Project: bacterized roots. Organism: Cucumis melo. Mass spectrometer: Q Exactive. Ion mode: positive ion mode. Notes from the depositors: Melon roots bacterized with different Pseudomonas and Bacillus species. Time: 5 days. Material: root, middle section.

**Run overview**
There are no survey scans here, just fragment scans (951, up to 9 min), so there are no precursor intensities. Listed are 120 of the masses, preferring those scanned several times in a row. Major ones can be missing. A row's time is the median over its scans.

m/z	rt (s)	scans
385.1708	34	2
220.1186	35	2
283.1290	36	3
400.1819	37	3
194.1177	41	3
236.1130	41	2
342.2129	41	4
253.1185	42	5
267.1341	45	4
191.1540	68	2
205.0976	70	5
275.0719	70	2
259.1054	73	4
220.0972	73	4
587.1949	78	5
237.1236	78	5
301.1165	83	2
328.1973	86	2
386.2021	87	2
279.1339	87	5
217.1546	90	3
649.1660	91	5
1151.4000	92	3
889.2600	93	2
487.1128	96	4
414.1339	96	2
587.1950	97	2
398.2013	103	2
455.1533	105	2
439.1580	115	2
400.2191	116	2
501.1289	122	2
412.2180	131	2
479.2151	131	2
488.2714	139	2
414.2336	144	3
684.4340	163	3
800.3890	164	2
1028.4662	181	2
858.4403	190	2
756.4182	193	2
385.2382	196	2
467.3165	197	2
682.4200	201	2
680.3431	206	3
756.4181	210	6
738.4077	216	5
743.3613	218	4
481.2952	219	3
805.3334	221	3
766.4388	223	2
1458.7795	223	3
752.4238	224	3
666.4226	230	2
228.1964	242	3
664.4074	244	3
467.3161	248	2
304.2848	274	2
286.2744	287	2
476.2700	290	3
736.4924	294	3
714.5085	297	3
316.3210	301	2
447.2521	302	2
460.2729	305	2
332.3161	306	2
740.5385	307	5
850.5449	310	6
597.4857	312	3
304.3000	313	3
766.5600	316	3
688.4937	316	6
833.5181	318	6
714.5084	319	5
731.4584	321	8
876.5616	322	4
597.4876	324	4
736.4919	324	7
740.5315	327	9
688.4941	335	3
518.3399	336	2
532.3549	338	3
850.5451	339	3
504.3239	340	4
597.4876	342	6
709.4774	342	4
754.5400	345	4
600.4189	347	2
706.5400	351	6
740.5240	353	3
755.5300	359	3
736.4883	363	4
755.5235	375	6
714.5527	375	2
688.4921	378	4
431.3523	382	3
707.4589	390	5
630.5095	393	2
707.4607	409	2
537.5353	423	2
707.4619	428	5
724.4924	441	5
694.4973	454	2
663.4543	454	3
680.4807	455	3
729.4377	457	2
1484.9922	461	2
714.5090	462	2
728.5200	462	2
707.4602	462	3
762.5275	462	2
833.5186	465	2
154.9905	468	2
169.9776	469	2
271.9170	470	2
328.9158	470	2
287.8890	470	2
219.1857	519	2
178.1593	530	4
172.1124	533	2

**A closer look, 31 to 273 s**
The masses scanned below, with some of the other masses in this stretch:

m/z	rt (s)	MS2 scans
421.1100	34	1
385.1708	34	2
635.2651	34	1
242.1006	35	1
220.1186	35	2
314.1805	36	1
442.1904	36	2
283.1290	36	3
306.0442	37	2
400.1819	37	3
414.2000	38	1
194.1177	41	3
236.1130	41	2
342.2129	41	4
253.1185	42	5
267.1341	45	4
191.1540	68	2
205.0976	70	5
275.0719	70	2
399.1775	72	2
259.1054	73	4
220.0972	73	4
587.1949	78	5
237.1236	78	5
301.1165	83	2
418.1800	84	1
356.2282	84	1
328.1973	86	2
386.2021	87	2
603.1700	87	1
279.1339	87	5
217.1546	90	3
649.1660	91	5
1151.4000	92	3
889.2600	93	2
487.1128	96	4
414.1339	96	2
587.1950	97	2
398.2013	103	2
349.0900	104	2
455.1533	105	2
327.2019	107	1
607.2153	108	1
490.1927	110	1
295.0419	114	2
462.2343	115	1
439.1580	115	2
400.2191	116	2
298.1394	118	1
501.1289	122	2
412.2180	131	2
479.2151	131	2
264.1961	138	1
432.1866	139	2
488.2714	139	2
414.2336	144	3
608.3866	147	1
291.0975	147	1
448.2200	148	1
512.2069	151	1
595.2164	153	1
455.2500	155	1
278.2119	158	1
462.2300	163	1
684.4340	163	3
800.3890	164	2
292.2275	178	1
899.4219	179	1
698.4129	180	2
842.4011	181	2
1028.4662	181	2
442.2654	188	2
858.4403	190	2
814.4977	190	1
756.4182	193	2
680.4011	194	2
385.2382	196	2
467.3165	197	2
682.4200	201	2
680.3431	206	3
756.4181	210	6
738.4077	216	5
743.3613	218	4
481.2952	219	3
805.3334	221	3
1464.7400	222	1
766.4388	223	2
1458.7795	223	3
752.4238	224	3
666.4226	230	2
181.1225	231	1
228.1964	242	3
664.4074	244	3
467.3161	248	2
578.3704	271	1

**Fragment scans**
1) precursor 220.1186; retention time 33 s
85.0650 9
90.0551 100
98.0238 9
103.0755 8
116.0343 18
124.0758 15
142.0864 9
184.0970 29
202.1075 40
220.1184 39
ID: C9H17NO5, seen as [M+H]+. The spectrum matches pantothenic acid, CC(C)(CO)C(O)C(=O)NCCC(=O)O (MSI level 2). A positional isomer or stereoisomer could give the same spectrum.
Peak assignments:
  85.0650 C5H9O+
  90.0551 C3H8NO2+
  98.0238 C4H4NO2+
  103.0755 C5H11O2+ from *C(O)C(C)(C)CO
  116.0343 C4H6NO3+ from *C(=O)NCCC(=O)O
  124.0758 C7H10NO+
  142.0864 C7H12NO2+ loss of C2H6O3
  184.0970 C9H14NO3+ loss of 2 H2O
  202.1075 C9H16NO4+ loss of H2O
  220.1184 C9H18NO5+ precursor

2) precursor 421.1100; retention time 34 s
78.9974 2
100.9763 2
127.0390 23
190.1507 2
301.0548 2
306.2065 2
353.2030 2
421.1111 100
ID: Tentative composition C15H26KO11+. This ion alone may not settle the call.
Peak assignments:
  127.0390 C6H7O3+
  421.1111 C15H26KO11+ precursor

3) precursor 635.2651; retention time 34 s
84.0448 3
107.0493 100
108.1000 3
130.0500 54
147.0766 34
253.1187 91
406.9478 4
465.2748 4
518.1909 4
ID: By mass alone: 147.0766 C5H11N2O3+, 130.0500 C5H8NO3+, 107.0493 C7H7O+.

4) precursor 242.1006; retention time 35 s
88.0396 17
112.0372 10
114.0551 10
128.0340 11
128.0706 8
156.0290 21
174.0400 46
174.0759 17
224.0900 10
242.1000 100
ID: Elutes with scan 1, and the two masses fit one molecule, C9H17NO5, as [M+H]+ there and [M+Na]+ here. The ion is then C9H17NNaO5+.
Peak assignments:
  88.0396 C3H6NO2+
  112.0372 C3H7NNaO2+
  114.0551 C5H8NO2+
  128.0340 C5H6NO3+
  128.0706 C6H10NO2+
  174.0759 C7H12NO4+ loss of C2H5NaO
  224.0900 C9H15NNaO4+ loss of H2O
  242.1000 C9H17NNaO5+ precursor

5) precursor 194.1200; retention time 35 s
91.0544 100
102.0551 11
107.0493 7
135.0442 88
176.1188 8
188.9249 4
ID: Unassigned.

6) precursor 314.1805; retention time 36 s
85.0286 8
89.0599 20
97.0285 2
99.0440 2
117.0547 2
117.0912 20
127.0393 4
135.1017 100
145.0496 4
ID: Tentative composition C12H28NO8+.
Peak assignments:
  85.0286 C4H5O2+
  89.0599 C4H9O2+
  117.0912 C6H13O2+
  135.1017 C6H15O3+

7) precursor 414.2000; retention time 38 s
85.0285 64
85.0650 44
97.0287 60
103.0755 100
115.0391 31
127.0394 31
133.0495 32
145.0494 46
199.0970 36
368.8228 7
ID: By mass alone: 133.0495 C5H9O4+, 127.0394 C6H7O3+, 115.0391 C5H7O3+, 103.0755 C5H11O2+, 97.0287 C5H5O2+, 85.0650 C5H9O+, 85.0285 C4H5O2+.

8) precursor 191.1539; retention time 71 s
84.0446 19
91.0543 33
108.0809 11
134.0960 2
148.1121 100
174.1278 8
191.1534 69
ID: Tentative composition C12H19N2+.
Peak assignments:
  91.0543 C7H7+
  108.0809 C7H10N+ loss of C5H9N
  148.1121 C10H14N+ loss of C2H5N
  174.1278 C12H16N+ loss of NH3
  191.1534 C12H19N2+ precursor

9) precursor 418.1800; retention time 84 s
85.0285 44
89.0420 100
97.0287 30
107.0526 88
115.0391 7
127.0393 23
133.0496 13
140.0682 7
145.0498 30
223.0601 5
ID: By mass alone: 145.0498 C6H9O4+, 133.0496 C5H9O4+, 127.0393 C6H7O3+, 115.0391 C5H7O3+, 97.0287 C5H5O2+, 85.0285 C4H5O2+.

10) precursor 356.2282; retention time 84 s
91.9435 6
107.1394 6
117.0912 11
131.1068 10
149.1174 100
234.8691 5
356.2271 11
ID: Formula candidates: C15H34NO8+, score 0.63. Top candidate: [M+NH4]+ of C15H30O8. If C15H34NO8+: fragment formulas: 149.1174 C7H17O3+, 131.1068 C7H15O2+, 117.0912 C6H13O2+.

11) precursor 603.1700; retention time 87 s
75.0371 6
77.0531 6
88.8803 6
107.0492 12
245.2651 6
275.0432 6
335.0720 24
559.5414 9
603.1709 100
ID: Tentative composition C27H32NaO14+.

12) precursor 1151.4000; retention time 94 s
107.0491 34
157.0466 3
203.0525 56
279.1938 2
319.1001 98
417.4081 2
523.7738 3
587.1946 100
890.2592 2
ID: Ion formula C48H72NaO30+; adduct and structure open.
Peak assignments:
  107.0491 C7H7O+
  203.0525 C6H12NaO6+
  319.1001 C11H20NaO9+

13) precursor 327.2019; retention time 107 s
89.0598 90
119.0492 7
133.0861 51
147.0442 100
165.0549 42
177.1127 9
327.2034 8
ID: Likely heptaethylene glycol, OCCOCCOCCOCCOCCOCCOCCO (C14H30O8, [M+H]+). Class: Organooxygen compounds.
Possible structures for C14H30O8 [M+H]+ (probability):
  heptaethylene glycol, OCCOCCOCCOCCOCCOCCOCCO, p=0.89
  none of these, p=0.11
Peak assignments:
  89.0598 C4H9O2+ from *CCOCCO
  119.0492 C8H7O+
  133.0861 C6H13O3+ from *CCOCCOCCO
  147.0442 C9H7O2+
  165.0549 C9H9O3+
  177.1127 C8H17O4+ from *CCOCCOCCOCCO
  327.2034 C14H31O8+ precursor

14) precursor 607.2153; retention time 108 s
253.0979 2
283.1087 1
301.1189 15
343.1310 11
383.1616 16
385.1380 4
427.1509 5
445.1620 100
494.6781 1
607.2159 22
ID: Mass differences fit C6H10O5 to 445.1620.

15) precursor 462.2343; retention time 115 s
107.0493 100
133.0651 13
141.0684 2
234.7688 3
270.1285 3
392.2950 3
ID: Tentative composition C21H36NO10+.
Peak assignments:
  107.0493 C7H7O+
  133.0651 C9H9O+

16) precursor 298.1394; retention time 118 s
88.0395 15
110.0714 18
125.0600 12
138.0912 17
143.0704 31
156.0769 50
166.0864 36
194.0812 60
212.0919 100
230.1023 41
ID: By mass alone: 156.0769 C6H10N3O2+, 143.0704 C7H11O3+, 138.0912 C8H12NO+, 125.0600 C7H9O2+, 110.0714 C5H8N3+, 88.0395 C3H6NO2+. Often a marker: 110.0714 (histidine immonium); isomers are possible. Formula candidates: C13H20N3O5+, score 0.09.

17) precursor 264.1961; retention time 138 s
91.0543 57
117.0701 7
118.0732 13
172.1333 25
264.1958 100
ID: Ion C16H26NO2+, likely [M]+ of C16H26NO2; structure open.
Possible structures for C16H26NO2 [M]+ (probability):
  C[N+](C)(CCCCCCC(=O)O)Cc1ccccc1 (in silico), p=0.15
  none of these, p=0.85
Peak assignments:
  91.0543 C7H7+
  117.0701 C9H9+
  172.1333 C9H18NO2+ loss of C7H8
  264.1958 C16H26NO2+ precursor

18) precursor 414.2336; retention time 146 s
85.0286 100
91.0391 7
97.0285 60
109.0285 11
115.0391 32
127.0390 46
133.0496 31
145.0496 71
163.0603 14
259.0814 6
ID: Ion C17H36NO10+, likely [M+NH4]+ of C17H32O10; structure open.
Possible structures for C17H32O10 [M+NH4]+ (probability):
  hexyl 6-O-pentopyranosylhexopyranoside, CCCCCCOC1OC(COC2OCC(O)C(O)C2O)C(O)C(O)C1O, p=0.42
  1-Hexanol arabinosylglucoside, CCCCCCOC1OC(COC2OC(CO)C(O)C2O)C(O)C(O)C1O, p=0.09
  none of these, p=0.49
Peak assignments:
  85.0286 C4H5O2+
  91.0391 C3H7O3+
  97.0285 C5H5O2+
  109.0285 C6H5O2+
  115.0391 C5H7O3+
  127.0390 C6H7O3+
  133.0496 C5H9O4+
  145.0496 C6H9O4+
  163.0603 C6H11O5+

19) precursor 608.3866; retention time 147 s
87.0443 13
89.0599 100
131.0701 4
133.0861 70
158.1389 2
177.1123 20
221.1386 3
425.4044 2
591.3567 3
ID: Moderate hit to HO-PEG13-OH, C(COCCOCCOCCO)OCCOCCOCCOCCOCCOCCOCCOCCOCCO; C26H54O14 as [M+NH4]+. The formula is firmer than the structure.
Peak assignments:
  87.0443 C4H7O2+
  89.0599 C4H9O2+
  133.0861 C6H13O3+
  177.1123 C8H17O4+
  221.1386 C10H21O5+

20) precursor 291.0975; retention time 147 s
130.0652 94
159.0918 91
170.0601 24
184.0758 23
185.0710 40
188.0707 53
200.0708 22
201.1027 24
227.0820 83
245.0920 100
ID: [M+H]+ of C14H14N2O5; best candidate, uncertain: Malonyltryptophan, O=C(O)CC(=O)NC(Cc1c[nH]c2ccccc12)C(=O)O.
Possible structures for C14H14N2O5 [M+H]+ (probability):
  Malonyltryptophan, O=C(O)CC(=O)NC(Cc1c[nH]c2ccccc12)C(=O)O, p=0.68
  none of these, p=0.32
Peak assignments:
  130.0652 C9H8N+
  159.0918 C10H11N2+
  170.0601 C11H8NO+
  184.0758 C12H10NO+
  185.0710 C11H9N2O+
  188.0707 C11H10NO2+
  200.0708 C12H10NO2+ loss of C2H5NO3
  201.1027 C12H13N2O+ loss of C2H2O4
  227.0820 C13H11N2O2+ loss of CH2O2 + H2O
  245.0920 C13H13N2O3+ loss of CH2O2

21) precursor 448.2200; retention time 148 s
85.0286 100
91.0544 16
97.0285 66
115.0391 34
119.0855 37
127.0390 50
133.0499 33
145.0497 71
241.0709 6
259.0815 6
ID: Ion C20H34NO10+, likely [M+NH4]+ of C20H30O10; structure open.
Possible structures for C20H30O10 [M+NH4]+ (probability):
  CC(COC1OC(COC2OCC(O)C(O)C2O)C(O)C(O)C1O)c1ccccc1 (in silico), p=0.09
  OC1COC(OCC2OC(OCCCc3ccccc3)C(O)C(O)C2O)C(O)C1O (in silico), p=0.03
  none of these, p=0.88
Peak assignments:
  85.0286 C4H5O2+
  91.0544 C7H7+
  97.0285 C5H5O2+
  115.0391 C5H7O3+
  119.0855 C9H11+
  127.0390 C6H7O3+
  133.0499 C5H9O4+
  145.0497 C6H9O4+
  241.0709 C11H13O6+
  259.0815 C11H15O7+

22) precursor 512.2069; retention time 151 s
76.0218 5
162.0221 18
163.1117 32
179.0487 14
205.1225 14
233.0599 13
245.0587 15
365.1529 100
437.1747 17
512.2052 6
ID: Ion C23H34N3O8S+, likely [M+H]+ of C23H33N3O8S; structure open.
Possible structures for C23H33N3O8S [M+H]+ (probability):
  CCCC(SCC(NC(=O)CCC(N)C(=O)O)C(=O)NCC(=O)O)C1(C)OC(=O)C2=C1CCC=C2, p=0.15
  CC(C)(C)c1ccc(C(CC(=O)O)SCC(NC(=O)CCC(N)C(=O)O)C(=O)NCC(=O)O)cc1 (in silico), p=0.05
  none of these, p=0.80
Peak assignments:
  76.0218 C2H6NS+
  162.0221 C5H8NO3S+
  163.1117 C11H15O+
  205.1225 C13H17O2+
  245.0587 C9H13N2O4S+
  365.1529 C18H25N2O4S+
  437.1747 C21H29N2O6S+ loss of C2H5NO2
  512.2052 C23H34N3O8S+ precursor

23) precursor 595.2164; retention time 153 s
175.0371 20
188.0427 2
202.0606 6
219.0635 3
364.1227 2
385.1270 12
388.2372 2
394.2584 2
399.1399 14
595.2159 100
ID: Ion C30H36NaO11+, likely [M+Na]+ of C30H36O11; structure open.
Possible structures for C30H36O11 [M+Na]+ (probability):
  COc1cc(C(O)C(CO)Oc2ccc(C(O)C(CO)Oc3ccc(C=CCO)cc3OC)cc2OC)ccc1O (in silico), p=0.13
  COc1cc(C(O)C(CO)Oc2c(OC)cc(C3Oc4c(O)cc(CCCO)cc4C3CO)cc2OC)ccc1O (in silico), p=0.06
  COc1cc(C(O)C(CO)Oc2ccc(C3OC(c4ccc(O)c(OC)c4)C(CO)C3CO)cc2OC)ccc1O, p=0.03
  COc1ccc(C(O)C(CO)Oc2c(OC)cc(C3Oc4c(O)cc(CCCO)cc4C3CO)cc2OC)cc1O, p=0.03
  none of these, p=0.75
Peak assignments:
  175.0371 C8H8NaO3+
  202.0606 C10H11NaO3+•
  219.0635 C10H12NaO4+
  385.1270 C19H22NaO7+
  388.2372 C25H33NaO2+•
  595.2159 C30H36NaO11+ precursor

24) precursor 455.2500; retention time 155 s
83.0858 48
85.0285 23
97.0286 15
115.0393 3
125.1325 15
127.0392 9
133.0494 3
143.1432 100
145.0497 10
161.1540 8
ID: Ion formula C20H39O11+; adduct and structure open.
Peak assignments:
  83.0858 C6H11+
  85.0285 C4H5O2+
  97.0286 C5H5O2+
  125.1325 C9H17+
  127.0392 C6H7O3+
  143.1432 C9H19O+
  145.0497 C6H9O4+
  161.1540 C9H21O2+

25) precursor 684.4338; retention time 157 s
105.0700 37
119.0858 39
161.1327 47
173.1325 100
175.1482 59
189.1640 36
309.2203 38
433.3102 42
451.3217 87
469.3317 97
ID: Ion C36H62NO11+, likely [M+NH4]+ of C36H58O11; structure open.
Peak assignments:
  105.0700 C8H9+
  119.0858 C9H11+
  161.1327 C12H17+
  173.1325 C13H17+
  175.1482 C13H19+
  189.1640 C14H21+

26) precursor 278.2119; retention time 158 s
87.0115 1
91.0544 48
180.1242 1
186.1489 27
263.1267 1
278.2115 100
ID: Ion C17H28NO2+, likely [M+H]+ of C17H27NO2; structure open. Class: Benzene and substituted derivatives.
Peak assignments:
  91.0544 C7H7+
  186.1489 C10H20NO2+ loss of C7H8
  278.2115 C17H28NO2+ precursor

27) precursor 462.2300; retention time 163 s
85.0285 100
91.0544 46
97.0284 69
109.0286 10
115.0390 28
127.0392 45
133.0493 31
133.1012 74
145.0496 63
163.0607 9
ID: By mass alone: 163.0607 C6H11O5+, 145.0496 C6H9O4+, 133.1012 C10H13+, 127.0392 C6H7O3+, 115.0390 C5H7O3+, 109.0286 C6H5O2+, 97.0284 C5H5O2+, 91.0544 C7H7+, 85.0285 C4H5O2+. Often a marker: 91.0544 (benzyl or tropylium); isomers are possible.

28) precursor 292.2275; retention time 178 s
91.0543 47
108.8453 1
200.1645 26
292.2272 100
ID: Ion C18H30NO2+, likely [M+H]+ of C18H29NO2; structure open.
Peak assignments:
  91.0543 C7H7+
  200.1645 C11H22NO2+ loss of C7H8
  292.2272 C18H30NO2+ precursor

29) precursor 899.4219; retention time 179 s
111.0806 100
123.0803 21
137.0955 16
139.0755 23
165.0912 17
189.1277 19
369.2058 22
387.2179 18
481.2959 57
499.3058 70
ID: By mass alone: 139.0755 C8H11O2+, 123.0803 C8H11O+, 111.0806 C7H11O+.

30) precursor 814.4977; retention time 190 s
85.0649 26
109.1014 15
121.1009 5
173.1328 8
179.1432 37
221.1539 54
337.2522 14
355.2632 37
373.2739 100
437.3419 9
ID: Tentative composition C42H72NO14+. This ion alone may not settle the call.
Peak assignments:
  85.0649 C5H9O+
  109.1014 C8H13+
  121.1009 C9H13+
  173.1328 C13H17+
  179.1432 C12H19O+
  221.1539 C14H21O2+
  337.2522 C24H33O+
  355.2632 C24H35O2+
  373.2739 C24H37O3+
  437.3419 C30H45O2+

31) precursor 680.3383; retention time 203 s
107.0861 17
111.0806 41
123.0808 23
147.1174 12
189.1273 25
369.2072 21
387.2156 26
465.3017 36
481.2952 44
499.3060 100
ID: By mass alone: 147.1174 C11H15+, 123.0808 C8H11O+, 111.0806 C7H11O+, 107.0861 C8H11+.

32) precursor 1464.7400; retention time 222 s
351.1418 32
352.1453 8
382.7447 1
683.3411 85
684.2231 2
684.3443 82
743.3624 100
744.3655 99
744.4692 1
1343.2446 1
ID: Tentative composition C76H112NaO26+. The selected precursor is its M+1 isotope peak.

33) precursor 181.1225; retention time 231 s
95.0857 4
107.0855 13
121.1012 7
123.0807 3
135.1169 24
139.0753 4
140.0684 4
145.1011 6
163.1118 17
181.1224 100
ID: Likely Dihydroactinidiolide, CC1(C)CCCC2(C)OC(=O)C=C12 (C11H16O2, [M+H]+).
Possible structures for C11H16O2 [M+H]+ (probability):
  Dihydroactinidiolide, CC1(C)CCCC2(C)OC(=O)C=C12, p=0.83
  none of these, p=0.17
Peak assignments:
  95.0857 C7H11+ loss of C4H6O2
  107.0855 C8H11+ loss of C3H6O2
  121.1012 C9H13+ loss of C2H4O2
  123.0807 C8H11O+ loss of C3H6O
  135.1169 C10H15+ loss of CH2O2
  139.0753 C8H11O2+ loss of C3H6
  145.1011 C11H13+ loss of 2 H2O
  163.1118 C11H15O+ loss of H2O
  181.1224 C11H17O2+ precursor

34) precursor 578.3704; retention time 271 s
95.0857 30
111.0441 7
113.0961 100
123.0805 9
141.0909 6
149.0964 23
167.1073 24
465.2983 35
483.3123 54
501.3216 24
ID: Likely Dihydrocucurbitacin b, CC(=O)OC(C)(C)CCC(=O)C(C)(O)C1C(O)CC2(C)C3CC=C4C(CC(O)C(=O)C4(C)C)C3(C)C(=O)CC12C (C32H48O8, [M+NH4]+).
Possible structures for C32H48O8 [M+NH4]+ (probability):
  Dihydrocucurbitacin b, CC(=O)OC(C)(C)CCC(=O)C(C)(O)C1C(O)CC2(C)C3CC=C4C(CC(O)C(=O)C4(C)C)C3(C)C(=O)CC12C, p=0.74
  CC(=O)OC(C)(C)CCC(=O)C(C)(O)C1C(O)CC2(C)C3C=CC45OCC3(C(=O)CC12C)C4CCC(O)C5(C)C, p=0.09
  none of these, p=0.17
Peak assignments:
  95.0857 C7H11+
  111.0441 C6H7O2+
  113.0961 C7H13O+
  123.0805 C8H11O+
  141.0909 C8H13O2+
  149.0964 C10H13O+
  167.1073 C10H15O2+
  483.3123 C30H43O5+
  501.3216 C30H45O6+ loss of C2H7NO2

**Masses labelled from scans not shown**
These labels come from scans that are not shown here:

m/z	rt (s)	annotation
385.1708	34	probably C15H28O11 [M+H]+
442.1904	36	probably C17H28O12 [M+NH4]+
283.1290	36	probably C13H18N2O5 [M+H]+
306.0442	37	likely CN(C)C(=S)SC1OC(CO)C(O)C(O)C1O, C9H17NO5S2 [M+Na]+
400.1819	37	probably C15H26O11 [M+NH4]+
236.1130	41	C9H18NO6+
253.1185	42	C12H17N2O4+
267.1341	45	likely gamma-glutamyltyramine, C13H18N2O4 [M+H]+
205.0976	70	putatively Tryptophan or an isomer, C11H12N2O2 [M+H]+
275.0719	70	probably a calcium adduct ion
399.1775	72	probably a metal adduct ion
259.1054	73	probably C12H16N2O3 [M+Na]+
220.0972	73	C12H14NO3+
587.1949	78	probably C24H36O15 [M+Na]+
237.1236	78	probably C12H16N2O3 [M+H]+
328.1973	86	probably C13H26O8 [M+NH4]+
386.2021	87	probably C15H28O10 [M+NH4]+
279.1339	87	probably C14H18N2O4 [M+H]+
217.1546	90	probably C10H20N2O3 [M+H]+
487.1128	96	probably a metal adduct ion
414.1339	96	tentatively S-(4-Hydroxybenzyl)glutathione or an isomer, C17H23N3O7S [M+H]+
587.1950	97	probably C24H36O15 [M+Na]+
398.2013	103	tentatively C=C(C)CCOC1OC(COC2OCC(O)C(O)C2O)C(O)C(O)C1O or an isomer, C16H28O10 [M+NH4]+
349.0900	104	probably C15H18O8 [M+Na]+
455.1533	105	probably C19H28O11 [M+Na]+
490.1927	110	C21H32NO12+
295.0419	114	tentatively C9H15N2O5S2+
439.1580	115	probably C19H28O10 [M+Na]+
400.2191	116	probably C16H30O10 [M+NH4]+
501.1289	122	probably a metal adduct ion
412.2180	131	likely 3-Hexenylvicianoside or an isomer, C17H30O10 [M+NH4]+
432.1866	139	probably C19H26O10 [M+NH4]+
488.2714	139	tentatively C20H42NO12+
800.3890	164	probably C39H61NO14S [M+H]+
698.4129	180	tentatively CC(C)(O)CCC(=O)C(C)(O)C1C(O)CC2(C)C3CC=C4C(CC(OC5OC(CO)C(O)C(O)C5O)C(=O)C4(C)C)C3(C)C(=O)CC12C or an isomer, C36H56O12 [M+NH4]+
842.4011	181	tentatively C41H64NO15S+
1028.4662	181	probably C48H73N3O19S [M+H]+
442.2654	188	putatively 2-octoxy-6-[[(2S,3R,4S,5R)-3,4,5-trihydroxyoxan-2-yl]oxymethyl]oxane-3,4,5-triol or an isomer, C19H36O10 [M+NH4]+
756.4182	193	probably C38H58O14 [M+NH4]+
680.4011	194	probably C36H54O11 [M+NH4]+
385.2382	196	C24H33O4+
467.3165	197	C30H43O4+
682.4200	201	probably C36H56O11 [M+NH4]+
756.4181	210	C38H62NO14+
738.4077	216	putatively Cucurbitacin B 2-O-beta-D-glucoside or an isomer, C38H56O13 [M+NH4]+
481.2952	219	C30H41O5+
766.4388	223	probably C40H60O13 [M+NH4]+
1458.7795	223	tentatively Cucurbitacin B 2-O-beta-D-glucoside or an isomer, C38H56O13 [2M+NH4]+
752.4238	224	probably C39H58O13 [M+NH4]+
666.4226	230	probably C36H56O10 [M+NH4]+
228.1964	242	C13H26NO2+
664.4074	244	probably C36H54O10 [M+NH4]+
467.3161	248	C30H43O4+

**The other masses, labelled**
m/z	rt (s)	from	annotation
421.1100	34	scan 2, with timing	probably [M+K]+ of the molecule that gives 400.1819 (C15H26O11)
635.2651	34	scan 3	unlabelled
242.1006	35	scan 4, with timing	probably [M+Na]+ of the molecule that gives 220.1186 (putatively pantothenic acid)
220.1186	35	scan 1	putatively pantothenic acid, C9H17NO5 [M+H]+
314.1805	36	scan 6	tentatively C12H28NO8+
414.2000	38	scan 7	unlabelled
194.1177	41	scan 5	unlabelled
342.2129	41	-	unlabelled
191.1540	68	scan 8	tentatively C12H19N2+
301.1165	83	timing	probably [M+Na]+ of the molecule that gives 279.1339 (C14H18N2O4)
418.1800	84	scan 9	unlabelled
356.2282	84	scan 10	unlabelled
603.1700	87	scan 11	tentatively C27H32NaO14+
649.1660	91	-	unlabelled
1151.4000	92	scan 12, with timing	probably [2M+Na]+ of the molecule that gives 587.1950 (C24H36O15)
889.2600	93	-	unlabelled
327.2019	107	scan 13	likely heptaethylene glycol, C14H30O8 [M+H]+, usually a lab contaminant
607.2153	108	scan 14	unlabelled
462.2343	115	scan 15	tentatively C21H36NO10+
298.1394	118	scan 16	unlabelled
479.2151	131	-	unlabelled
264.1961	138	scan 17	probably C16H26NO2 [M]+
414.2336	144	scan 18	probably C17H32O10 [M+NH4]+
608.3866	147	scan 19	tentatively HO-PEG13-OH or an isomer, C26H54O14 [M+NH4]+, usually a lab contaminant
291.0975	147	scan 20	tentatively Malonyltryptophan, C14H14N2O5 [M+H]+
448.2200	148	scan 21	probably C20H30O10 [M+NH4]+
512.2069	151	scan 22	probably C23H33N3O8S [M+H]+
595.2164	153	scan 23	probably C30H36O11 [M+Na]+
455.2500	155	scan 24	C20H39O11+
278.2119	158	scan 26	probably C17H27NO2 [M+H]+
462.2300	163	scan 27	unlabelled
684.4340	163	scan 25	probably C36H58O11 [M+NH4]+
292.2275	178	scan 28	probably C18H29NO2 [M+H]+
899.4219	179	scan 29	unlabelled
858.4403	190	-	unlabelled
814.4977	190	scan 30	tentatively C42H72NO14+
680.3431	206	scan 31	unlabelled
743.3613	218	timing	probably [M+Na]+ of the molecule that gives 738.4077 (putatively Cucurbitacin B 2-O-beta-D-glucoside or an isomer)
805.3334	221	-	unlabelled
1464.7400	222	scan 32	perhaps an isotope peak of C76H112NaO26+
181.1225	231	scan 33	likely Dihydroactinidiolide, C11H16O2 [M+H]+
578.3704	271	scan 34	likely Dihydrocucurbitacin b, C32H48O8 [M+NH4]+

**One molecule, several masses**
- At 35 s, 2 masses probably come from one molecule, putatively pantothenic acid (C9H17NO5): 220.1186 [M+H]+ and 242.1006 [M+Na]+.
- At 37 s, 2 masses probably come from one molecule, C15H26O11: 400.1819 [M+NH4]+ and 421.1100 [M+K]+.
- At 87 s, 2 masses probably come from one molecule, C14H18N2O4: 279.1339 [M+H]+ and 301.1165 [M+Na]+.
- At 97 s, 2 masses probably come from one molecule, C24H36O15: 587.1950 [M+Na]+ and 1151.4000 [2M+Na]+.
- At 216 s, 2 masses probably come from one molecule, putatively Cucurbitacin B 2-O-beta-D-glucoside or an isomer (C38H56O13): 738.4077 [M+NH4]+ and 743.3613 [M+Na]+.